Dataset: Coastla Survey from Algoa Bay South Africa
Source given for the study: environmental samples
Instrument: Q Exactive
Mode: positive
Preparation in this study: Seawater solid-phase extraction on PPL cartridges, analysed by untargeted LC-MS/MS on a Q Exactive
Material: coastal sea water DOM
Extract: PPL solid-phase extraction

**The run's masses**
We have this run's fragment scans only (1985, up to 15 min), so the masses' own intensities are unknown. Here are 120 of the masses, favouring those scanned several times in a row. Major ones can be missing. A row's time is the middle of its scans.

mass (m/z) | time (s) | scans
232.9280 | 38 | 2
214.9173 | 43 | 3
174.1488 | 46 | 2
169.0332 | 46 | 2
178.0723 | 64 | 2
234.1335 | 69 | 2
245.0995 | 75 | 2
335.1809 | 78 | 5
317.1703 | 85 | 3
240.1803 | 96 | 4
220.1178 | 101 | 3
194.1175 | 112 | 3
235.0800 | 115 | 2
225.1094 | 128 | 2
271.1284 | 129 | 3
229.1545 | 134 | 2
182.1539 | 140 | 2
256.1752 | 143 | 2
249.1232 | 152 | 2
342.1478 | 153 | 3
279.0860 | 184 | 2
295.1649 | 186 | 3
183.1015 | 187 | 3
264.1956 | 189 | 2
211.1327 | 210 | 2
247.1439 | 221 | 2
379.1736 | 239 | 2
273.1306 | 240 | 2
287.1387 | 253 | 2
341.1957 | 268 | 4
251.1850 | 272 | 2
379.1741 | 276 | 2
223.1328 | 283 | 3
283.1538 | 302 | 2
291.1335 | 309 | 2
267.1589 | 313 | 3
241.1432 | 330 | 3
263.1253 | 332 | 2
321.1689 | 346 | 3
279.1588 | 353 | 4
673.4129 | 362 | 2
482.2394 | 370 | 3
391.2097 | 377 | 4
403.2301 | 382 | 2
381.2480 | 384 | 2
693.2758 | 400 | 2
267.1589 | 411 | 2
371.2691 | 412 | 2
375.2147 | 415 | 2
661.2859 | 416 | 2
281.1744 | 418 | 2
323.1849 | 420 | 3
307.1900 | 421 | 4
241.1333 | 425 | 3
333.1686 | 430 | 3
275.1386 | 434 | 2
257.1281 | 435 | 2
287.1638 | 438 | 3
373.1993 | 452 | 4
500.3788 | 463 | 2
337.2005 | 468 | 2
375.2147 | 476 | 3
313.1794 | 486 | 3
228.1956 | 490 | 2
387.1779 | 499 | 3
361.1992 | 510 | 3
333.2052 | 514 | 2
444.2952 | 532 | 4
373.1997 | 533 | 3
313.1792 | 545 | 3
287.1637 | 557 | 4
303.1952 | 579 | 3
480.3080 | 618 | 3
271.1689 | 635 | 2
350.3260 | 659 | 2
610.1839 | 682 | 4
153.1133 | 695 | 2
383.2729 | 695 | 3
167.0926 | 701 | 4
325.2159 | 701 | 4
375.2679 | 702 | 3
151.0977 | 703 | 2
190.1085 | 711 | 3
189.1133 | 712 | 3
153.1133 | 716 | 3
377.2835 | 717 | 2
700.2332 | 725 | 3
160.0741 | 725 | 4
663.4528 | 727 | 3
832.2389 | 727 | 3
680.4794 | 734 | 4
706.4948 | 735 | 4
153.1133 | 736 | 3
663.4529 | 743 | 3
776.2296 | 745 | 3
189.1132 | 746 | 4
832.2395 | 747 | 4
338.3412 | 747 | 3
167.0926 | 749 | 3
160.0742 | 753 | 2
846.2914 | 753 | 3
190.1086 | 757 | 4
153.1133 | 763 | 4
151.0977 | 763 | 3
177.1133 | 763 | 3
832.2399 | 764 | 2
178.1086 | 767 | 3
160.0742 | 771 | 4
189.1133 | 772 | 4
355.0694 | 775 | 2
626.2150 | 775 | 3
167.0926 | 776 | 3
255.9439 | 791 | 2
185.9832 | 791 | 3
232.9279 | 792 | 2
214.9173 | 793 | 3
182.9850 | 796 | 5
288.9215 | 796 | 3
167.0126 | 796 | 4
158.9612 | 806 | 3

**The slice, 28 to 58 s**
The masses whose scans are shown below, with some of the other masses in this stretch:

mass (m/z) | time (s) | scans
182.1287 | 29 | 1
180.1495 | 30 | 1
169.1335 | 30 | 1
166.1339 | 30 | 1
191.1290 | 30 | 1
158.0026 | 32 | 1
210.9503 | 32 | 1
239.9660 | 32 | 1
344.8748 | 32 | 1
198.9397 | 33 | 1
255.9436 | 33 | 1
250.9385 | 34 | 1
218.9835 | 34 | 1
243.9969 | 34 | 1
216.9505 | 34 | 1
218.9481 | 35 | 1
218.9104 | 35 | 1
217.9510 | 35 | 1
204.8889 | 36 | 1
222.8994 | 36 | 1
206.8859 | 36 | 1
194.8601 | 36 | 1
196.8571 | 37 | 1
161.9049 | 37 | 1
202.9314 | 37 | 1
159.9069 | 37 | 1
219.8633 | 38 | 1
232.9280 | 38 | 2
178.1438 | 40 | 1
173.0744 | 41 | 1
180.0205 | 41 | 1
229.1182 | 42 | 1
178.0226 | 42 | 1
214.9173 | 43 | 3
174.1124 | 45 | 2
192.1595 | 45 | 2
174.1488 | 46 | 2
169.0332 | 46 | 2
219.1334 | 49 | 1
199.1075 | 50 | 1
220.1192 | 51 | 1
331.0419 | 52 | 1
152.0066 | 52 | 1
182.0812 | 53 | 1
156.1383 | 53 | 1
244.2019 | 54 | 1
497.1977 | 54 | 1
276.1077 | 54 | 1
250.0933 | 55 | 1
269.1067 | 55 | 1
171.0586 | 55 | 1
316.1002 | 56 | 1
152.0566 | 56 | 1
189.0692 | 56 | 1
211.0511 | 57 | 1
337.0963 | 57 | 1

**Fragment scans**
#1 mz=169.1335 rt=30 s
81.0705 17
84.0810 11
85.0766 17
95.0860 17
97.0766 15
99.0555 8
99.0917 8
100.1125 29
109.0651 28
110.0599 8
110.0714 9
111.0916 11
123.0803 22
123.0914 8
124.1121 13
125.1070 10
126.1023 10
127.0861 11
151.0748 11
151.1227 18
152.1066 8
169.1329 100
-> Ion formula C9H17N2O+; adduct and structure open. Confidence 0.96.
Peak assignments:
81.0705 C6H9+
84.0810 C5H10N+
85.0766 C4H9N2+
95.0860 C7H11+
97.0766 C5H9N2+
99.0555 C4H7N2O+
99.0917 C5H11N2+
100.1125 C6H14N+
109.0651 C7H9O+
110.0599 C6H8NO+
111.0916 C6H11N2+
123.0803 C8H11O+
123.0914 C7H11N2+
124.1121 C8H14N+
125.1070 C7H13N2+
127.0861 C6H11N2O+
151.1227 C9H15N2+
152.1066 C9H14NO+
169.1329 precursor

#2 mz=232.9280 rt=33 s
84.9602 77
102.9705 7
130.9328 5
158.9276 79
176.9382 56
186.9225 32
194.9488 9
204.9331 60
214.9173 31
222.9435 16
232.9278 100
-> Reads as inorganic or metal-containing ion. Confidence 0.80.

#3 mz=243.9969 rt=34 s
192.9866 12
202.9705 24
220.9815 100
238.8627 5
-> Reads as inorganic or metal-containing ion. Confidence 0.80.

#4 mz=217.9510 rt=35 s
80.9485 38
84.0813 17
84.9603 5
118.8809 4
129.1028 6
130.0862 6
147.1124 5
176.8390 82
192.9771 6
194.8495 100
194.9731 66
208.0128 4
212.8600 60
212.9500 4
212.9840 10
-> Reads as inorganic or metal-containing ion. Confidence 0.65.

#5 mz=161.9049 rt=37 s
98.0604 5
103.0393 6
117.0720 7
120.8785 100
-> Unknown.

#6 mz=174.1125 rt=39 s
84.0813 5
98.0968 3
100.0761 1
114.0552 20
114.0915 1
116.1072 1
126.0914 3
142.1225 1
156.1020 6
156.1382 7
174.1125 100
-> Likely formula C8H15NO3 ([M+H]+, ion C8H16NO3+). Confidence 0.75.
Peak assignments:
84.0813 C5H10N+
98.0968 C6H12N+
100.0761 C5H10NO+
114.0552 C5H8NO2+
114.0915 C6H12NO+
116.1072 C6H14NO+
126.0914 C7H12NO+
156.1020 C8H14NO2+
174.1125 precursor

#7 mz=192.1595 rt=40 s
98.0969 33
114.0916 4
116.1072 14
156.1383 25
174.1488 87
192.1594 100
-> [M+H]+, C9H21NO3, C(C)(O)CN(CC(C)O)CC(C)O, Triisopropanolamine [level 2].
Peak assignments:
98.0969 C6H12N+
114.0916 C6H12NO+
116.1072 C6H14NO+
156.1383 C9H18NO+
174.1488 C9H20NO2+
192.1594 precursor

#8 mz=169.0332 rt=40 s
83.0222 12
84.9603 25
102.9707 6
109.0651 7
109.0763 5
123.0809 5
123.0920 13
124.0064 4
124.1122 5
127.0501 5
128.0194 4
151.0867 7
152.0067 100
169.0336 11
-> Ion formula probably C3H6N4NaO3+. This spectrum alone may not be enough to confirm it. Confidence 0.82.
Peak assignments:
152.0067 C3H3N3NaO3+
169.0336 precursor
Ranked candidates for C3H6N4O3 [M+Na]+:
Triuret, NC(=O)NC(=O)NC(N)=O (0.52)
none of these (0.48)

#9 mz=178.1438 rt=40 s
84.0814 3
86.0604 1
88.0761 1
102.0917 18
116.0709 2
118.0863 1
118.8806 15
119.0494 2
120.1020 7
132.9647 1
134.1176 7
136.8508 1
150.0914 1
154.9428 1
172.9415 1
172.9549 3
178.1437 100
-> Ion formula C8H20NO3+; adduct and structure open. Confidence 0.95.
Peak assignments:
84.0814 C5H10N+
86.0604 C4H8NO+
88.0761 C4H10NO+
102.0917 C5H12NO+
116.0709 C5H10NO2+
118.0863 C5H12NO2+
120.1020 C5H14NO2+
134.1176 C6H16NO2+
178.1437 precursor
Ranked candidates for C8H20NO3 [M]+:
bis(2-hydroxyethyl)-(3-hydroxypropyl)-methylazanium, C[N+](CCO)(CCO)CCCO (0.36)
bis(2-hydroxyethyl)-(2-hydroxypropyl)-methylazanium, CC(O)C[N+](C)(CCO)CCO (0.03)
none of these (0.61)

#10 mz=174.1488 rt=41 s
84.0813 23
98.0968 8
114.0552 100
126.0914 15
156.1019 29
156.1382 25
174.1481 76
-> Comes out with scan 7, and together they fit one molecule, C9H21NO3, as [M+H]+ there and [M+H-H2O]+ here. The ion is then C9H20NO2+.

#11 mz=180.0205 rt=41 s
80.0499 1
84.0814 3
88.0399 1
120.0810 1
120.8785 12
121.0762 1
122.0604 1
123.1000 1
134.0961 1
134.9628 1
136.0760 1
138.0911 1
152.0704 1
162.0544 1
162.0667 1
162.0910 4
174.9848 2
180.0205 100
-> Small ions: 80.0499 C5H6N+.

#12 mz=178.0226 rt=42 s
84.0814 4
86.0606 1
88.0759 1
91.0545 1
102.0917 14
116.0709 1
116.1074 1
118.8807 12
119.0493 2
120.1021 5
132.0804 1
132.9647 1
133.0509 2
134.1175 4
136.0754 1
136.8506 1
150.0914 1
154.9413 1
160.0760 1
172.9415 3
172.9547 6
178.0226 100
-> Mass differences fit C2H7N to 132.9647.

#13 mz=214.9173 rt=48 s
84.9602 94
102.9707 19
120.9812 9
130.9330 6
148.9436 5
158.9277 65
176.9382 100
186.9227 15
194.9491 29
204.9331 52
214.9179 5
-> Reads as inorganic or metal-containing ion. Confidence 0.80.

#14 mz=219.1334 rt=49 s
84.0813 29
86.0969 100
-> Ion formula C9H19N2O4+; adduct and structure open. Confidence 1.00. Likely class: Carboxylic acids and derivatives.
Peak assignments:
84.0813 C5H10N+
86.0969 C5H12N+

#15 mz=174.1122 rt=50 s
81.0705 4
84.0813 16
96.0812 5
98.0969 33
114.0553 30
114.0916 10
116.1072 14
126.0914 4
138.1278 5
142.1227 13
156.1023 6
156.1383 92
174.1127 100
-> Likely formula C8H15NO3 ([M+H]+, ion C8H16NO3+).

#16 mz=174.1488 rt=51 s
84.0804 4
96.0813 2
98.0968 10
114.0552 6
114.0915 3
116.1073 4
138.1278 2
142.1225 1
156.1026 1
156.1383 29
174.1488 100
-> Comes out with scan 7, and the two masses fit one molecule, C9H21NO3, as [M+H]+ there and [M+H-H2O]+ here. That would make the ion C9H20NO2+.
Peak assignments:
84.0804 C5H10N+
96.0813 C6H10N+
98.0968 C6H12N+
114.0915 C6H12NO+
116.1073 C6H14NO+
138.1278 C9H16N+
142.1225 C8H16NO+
156.1383 C9H18NO+
174.1488 precursor

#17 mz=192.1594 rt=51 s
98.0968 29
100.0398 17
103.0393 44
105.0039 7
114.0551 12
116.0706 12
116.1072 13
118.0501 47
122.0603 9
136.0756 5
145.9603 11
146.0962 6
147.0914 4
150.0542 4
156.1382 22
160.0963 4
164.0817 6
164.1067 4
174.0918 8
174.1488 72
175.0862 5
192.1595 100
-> Tentatively Triisopropanolamine, CC(O)CN(CC(C)O)CC(C)O (C9H21NO3, [M+H]+). Confidence 0.57.
Peak assignments:
98.0968 C6H12N+
103.0393 C4H7O3+
116.1072 C6H14NO+
156.1382 C9H18NO+
174.1488 C9H20NO2+
192.1595 precursor
Ranked candidates for C9H21NO3 [M+H]+:
Triisopropanolamine, CC(O)CN(CC(C)O)CC(C)O (0.57)
none of these (0.43)

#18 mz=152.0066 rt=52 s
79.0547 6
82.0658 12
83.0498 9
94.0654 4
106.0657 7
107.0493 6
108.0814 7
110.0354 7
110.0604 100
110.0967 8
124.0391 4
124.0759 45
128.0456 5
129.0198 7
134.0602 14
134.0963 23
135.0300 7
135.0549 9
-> Ion formula C3H3N3NaO3+; adduct and structure open. This ion alone may not settle the call.

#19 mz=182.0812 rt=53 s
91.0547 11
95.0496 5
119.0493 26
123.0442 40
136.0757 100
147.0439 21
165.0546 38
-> Level 2: Tyrosine | C9H11NO3 | [M+H]+ | NC(Cc1ccc(O)cc1)C(=O)O.
Peak assignments:
91.0547 C7H7+
95.0496 C6H7O+
119.0493 C8H7O+
123.0442 C7H7O2+
136.0757 C8H10NO+
147.0439 C9H7O2+
165.0546 C9H9O3+

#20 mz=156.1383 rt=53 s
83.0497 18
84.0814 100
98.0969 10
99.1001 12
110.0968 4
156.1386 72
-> Ion formula C9H18NO+; adduct and structure open. Confidence 1.00.
Peak assignments:
83.0497 C5H7O+
84.0814 C5H10N+
98.0969 C6H12N+
110.0968 C7H12N+
156.1386 precursor

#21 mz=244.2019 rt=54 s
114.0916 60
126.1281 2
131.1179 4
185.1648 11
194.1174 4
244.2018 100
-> Ion formula C12H26N3O2+; adduct and structure open. Confidence 1.00.
Peak assignments:
114.0916 C6H12NO+
126.1281 C8H16N+
131.1179 C6H15N2O+
185.1648 C10H21N2O+
244.2018 precursor

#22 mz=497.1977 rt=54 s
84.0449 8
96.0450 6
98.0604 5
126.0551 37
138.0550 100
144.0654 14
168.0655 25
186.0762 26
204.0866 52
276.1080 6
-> Neutral formula C19H32N2O13 ([M+H]+); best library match (NAG)(NAM)-None, SMILES C1(OC2OC(CO)C(O)C(O)C2NC(C)=O)C(CO)OC(O)C(NC(C)=O)C1OC(C)C(=O)O.
Peak assignments:
84.0449 C4H6NO+
98.0604 C5H8NO+
126.0551 C6H8NO2+
138.0550 C7H8NO2+
144.0654 C6H10NO3+
168.0655 C8H10NO3+
186.0762 C8H12NO4+
204.0866 C8H14NO5+ HexNAc oxonium
276.1080 C11H18NO7+

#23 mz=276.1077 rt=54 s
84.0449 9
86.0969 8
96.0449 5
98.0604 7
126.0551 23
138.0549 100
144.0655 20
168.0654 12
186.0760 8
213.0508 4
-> Ion formula C11H18NO7+; adduct and structure open. Confidence 1.00. Likely class: Organooxygen compounds.
Peak assignments:
84.0449 C4H6NO+
86.0969 C5H12N+
96.0449 C5H6NO+
98.0604 C5H8NO+
126.0551 C6H8NO2+
138.0549 C7H8NO2+
144.0655 C6H10NO3+
168.0654 C8H10NO3+
186.0760 C8H12NO4+

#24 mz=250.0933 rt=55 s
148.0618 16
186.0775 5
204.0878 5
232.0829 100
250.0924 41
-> Likely formula C10H11N5O3 ([M+H]+, ion C10H12N5O3+). Confidence 0.97.
Peak assignments:
148.0618 C6H6N5+
186.0775 C9H8N5+
204.0878 C9H10N5O+
232.0829 C10H10N5O2+
250.0924 precursor
Ranked candidates for C10H11N5O3 [M+H]+:
O=C(O)C(=CCNc1ncnc2nc[nH]c12)CO (in silico) (0.08)
8,5'-Cyclo-2'-deoxyadenosine, Nc1ncnc2c1nc1n2C2CC(O)C(O2)C1O (0.06)
none of these (0.86)

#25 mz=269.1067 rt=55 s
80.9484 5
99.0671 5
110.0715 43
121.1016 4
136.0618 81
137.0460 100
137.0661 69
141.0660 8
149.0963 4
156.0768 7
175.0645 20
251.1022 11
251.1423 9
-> Small ions: 156.0768 C6H10N3O2+, 141.0660 C6H9N2O2+, 137.0460 C5H5N4O+, 110.0715 C5H8N3+.

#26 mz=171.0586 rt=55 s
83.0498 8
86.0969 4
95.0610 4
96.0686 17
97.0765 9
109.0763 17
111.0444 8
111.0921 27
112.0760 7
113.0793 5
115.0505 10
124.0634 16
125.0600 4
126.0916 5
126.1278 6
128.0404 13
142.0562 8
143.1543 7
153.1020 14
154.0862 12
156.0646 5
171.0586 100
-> Likely formula C7H10N2OS ([M+H]+, ion C7H11N2OS+). Confidence 0.81.
Peak assignments:
83.0498 C5H7O+
95.0610 C5H7N2+
97.0765 C5H9N2+
109.0763 C6H9N2+
111.0921 C6H11N2+
112.0760 C6H10NO+
124.0634 C6H8N2O+•
171.0586 precursor

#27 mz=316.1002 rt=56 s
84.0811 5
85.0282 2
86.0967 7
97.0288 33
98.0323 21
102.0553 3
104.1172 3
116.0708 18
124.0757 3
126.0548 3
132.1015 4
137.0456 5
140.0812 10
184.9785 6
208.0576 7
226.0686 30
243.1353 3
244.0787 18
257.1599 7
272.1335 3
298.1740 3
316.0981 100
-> Small ions: 126.0548 C6H8NO2+, 124.0757 C7H10NO+, 116.0708 C5H10NO2+, 102.0553 C4H8NO2+, 97.0288 C5H5O2+, 86.0967 C5H12N+, 85.0282 C4H5O2+, 84.0811 C5H10N+.

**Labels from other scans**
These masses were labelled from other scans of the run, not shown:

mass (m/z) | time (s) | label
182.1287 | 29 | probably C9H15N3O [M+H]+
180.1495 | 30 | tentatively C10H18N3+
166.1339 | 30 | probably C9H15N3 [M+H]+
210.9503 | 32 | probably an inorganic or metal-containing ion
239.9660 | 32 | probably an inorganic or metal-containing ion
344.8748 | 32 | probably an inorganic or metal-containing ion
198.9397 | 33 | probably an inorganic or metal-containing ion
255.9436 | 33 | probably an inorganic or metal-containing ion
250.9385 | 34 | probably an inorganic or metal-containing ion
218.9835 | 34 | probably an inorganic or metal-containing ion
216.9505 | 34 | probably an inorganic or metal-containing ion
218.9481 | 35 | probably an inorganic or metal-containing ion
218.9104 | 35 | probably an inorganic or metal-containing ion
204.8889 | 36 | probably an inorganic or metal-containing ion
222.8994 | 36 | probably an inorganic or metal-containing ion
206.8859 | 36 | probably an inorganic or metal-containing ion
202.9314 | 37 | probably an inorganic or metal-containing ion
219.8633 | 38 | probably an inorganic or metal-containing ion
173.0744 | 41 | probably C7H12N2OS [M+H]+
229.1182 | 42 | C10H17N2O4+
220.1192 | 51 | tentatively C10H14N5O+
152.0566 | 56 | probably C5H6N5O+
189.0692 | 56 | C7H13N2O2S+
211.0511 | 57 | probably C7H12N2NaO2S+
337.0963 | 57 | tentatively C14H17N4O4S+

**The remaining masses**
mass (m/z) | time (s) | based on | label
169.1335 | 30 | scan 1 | C9H17N2O+
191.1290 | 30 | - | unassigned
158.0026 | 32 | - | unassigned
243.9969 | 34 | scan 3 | probably an inorganic or metal-containing ion
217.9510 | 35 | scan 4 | probably an inorganic or metal-containing ion
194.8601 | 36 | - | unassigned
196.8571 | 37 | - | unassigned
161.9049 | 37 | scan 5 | unassigned
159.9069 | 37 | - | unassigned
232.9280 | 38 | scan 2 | probably an inorganic or metal-containing ion
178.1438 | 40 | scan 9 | C8H20NO3+
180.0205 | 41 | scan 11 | unassigned
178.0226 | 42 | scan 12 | unassigned
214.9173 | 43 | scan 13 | probably an inorganic or metal-containing ion
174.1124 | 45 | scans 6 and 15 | probably C8H15NO3 [M+H]+
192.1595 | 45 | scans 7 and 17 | putatively Triisopropanolamine, C9H21NO3 [M+H]+, usually a lab contaminant
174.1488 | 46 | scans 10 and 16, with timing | probably [M+H-H2O]+ of the molecule that gives 192.1595 (putatively Triisopropanolamine), usually a lab contaminant
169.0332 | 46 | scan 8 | tentatively C3H6N4NaO3+
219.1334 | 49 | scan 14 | C9H19N2O4+
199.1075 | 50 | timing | probably [M+NH4]+ of the molecule that gives 182.0812 (putatively Tyrosine)
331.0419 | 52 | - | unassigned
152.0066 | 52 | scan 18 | probably C3H3N3NaO3+
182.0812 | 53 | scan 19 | putatively Tyrosine, C9H11NO3 [M+H]+
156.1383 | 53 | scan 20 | C9H18NO+
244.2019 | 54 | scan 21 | C12H26N3O2+
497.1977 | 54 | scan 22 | putatively (NAG)(NAM)-None, C19H32N2O13 [M+H]+
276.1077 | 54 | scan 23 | C11H18NO7+
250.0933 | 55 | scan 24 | probably C10H11N5O3 [M+H]+
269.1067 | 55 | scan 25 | unassigned
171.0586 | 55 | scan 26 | probably C7H10N2OS [M+H]+
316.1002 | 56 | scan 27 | unassigned

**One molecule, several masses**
- At 45 s, 2 masses probably come from one molecule, putatively Triisopropanolamine (C9H21NO3), usually a lab contaminant: 192.1595 [M+H]+ and 174.1488 [M+H-H2O]+.
- At 53 s, 2 masses probably come from one molecule, putatively Tyrosine (C9H11NO3): 182.0812 [M+H]+ and 199.1075 [M+NH4]+.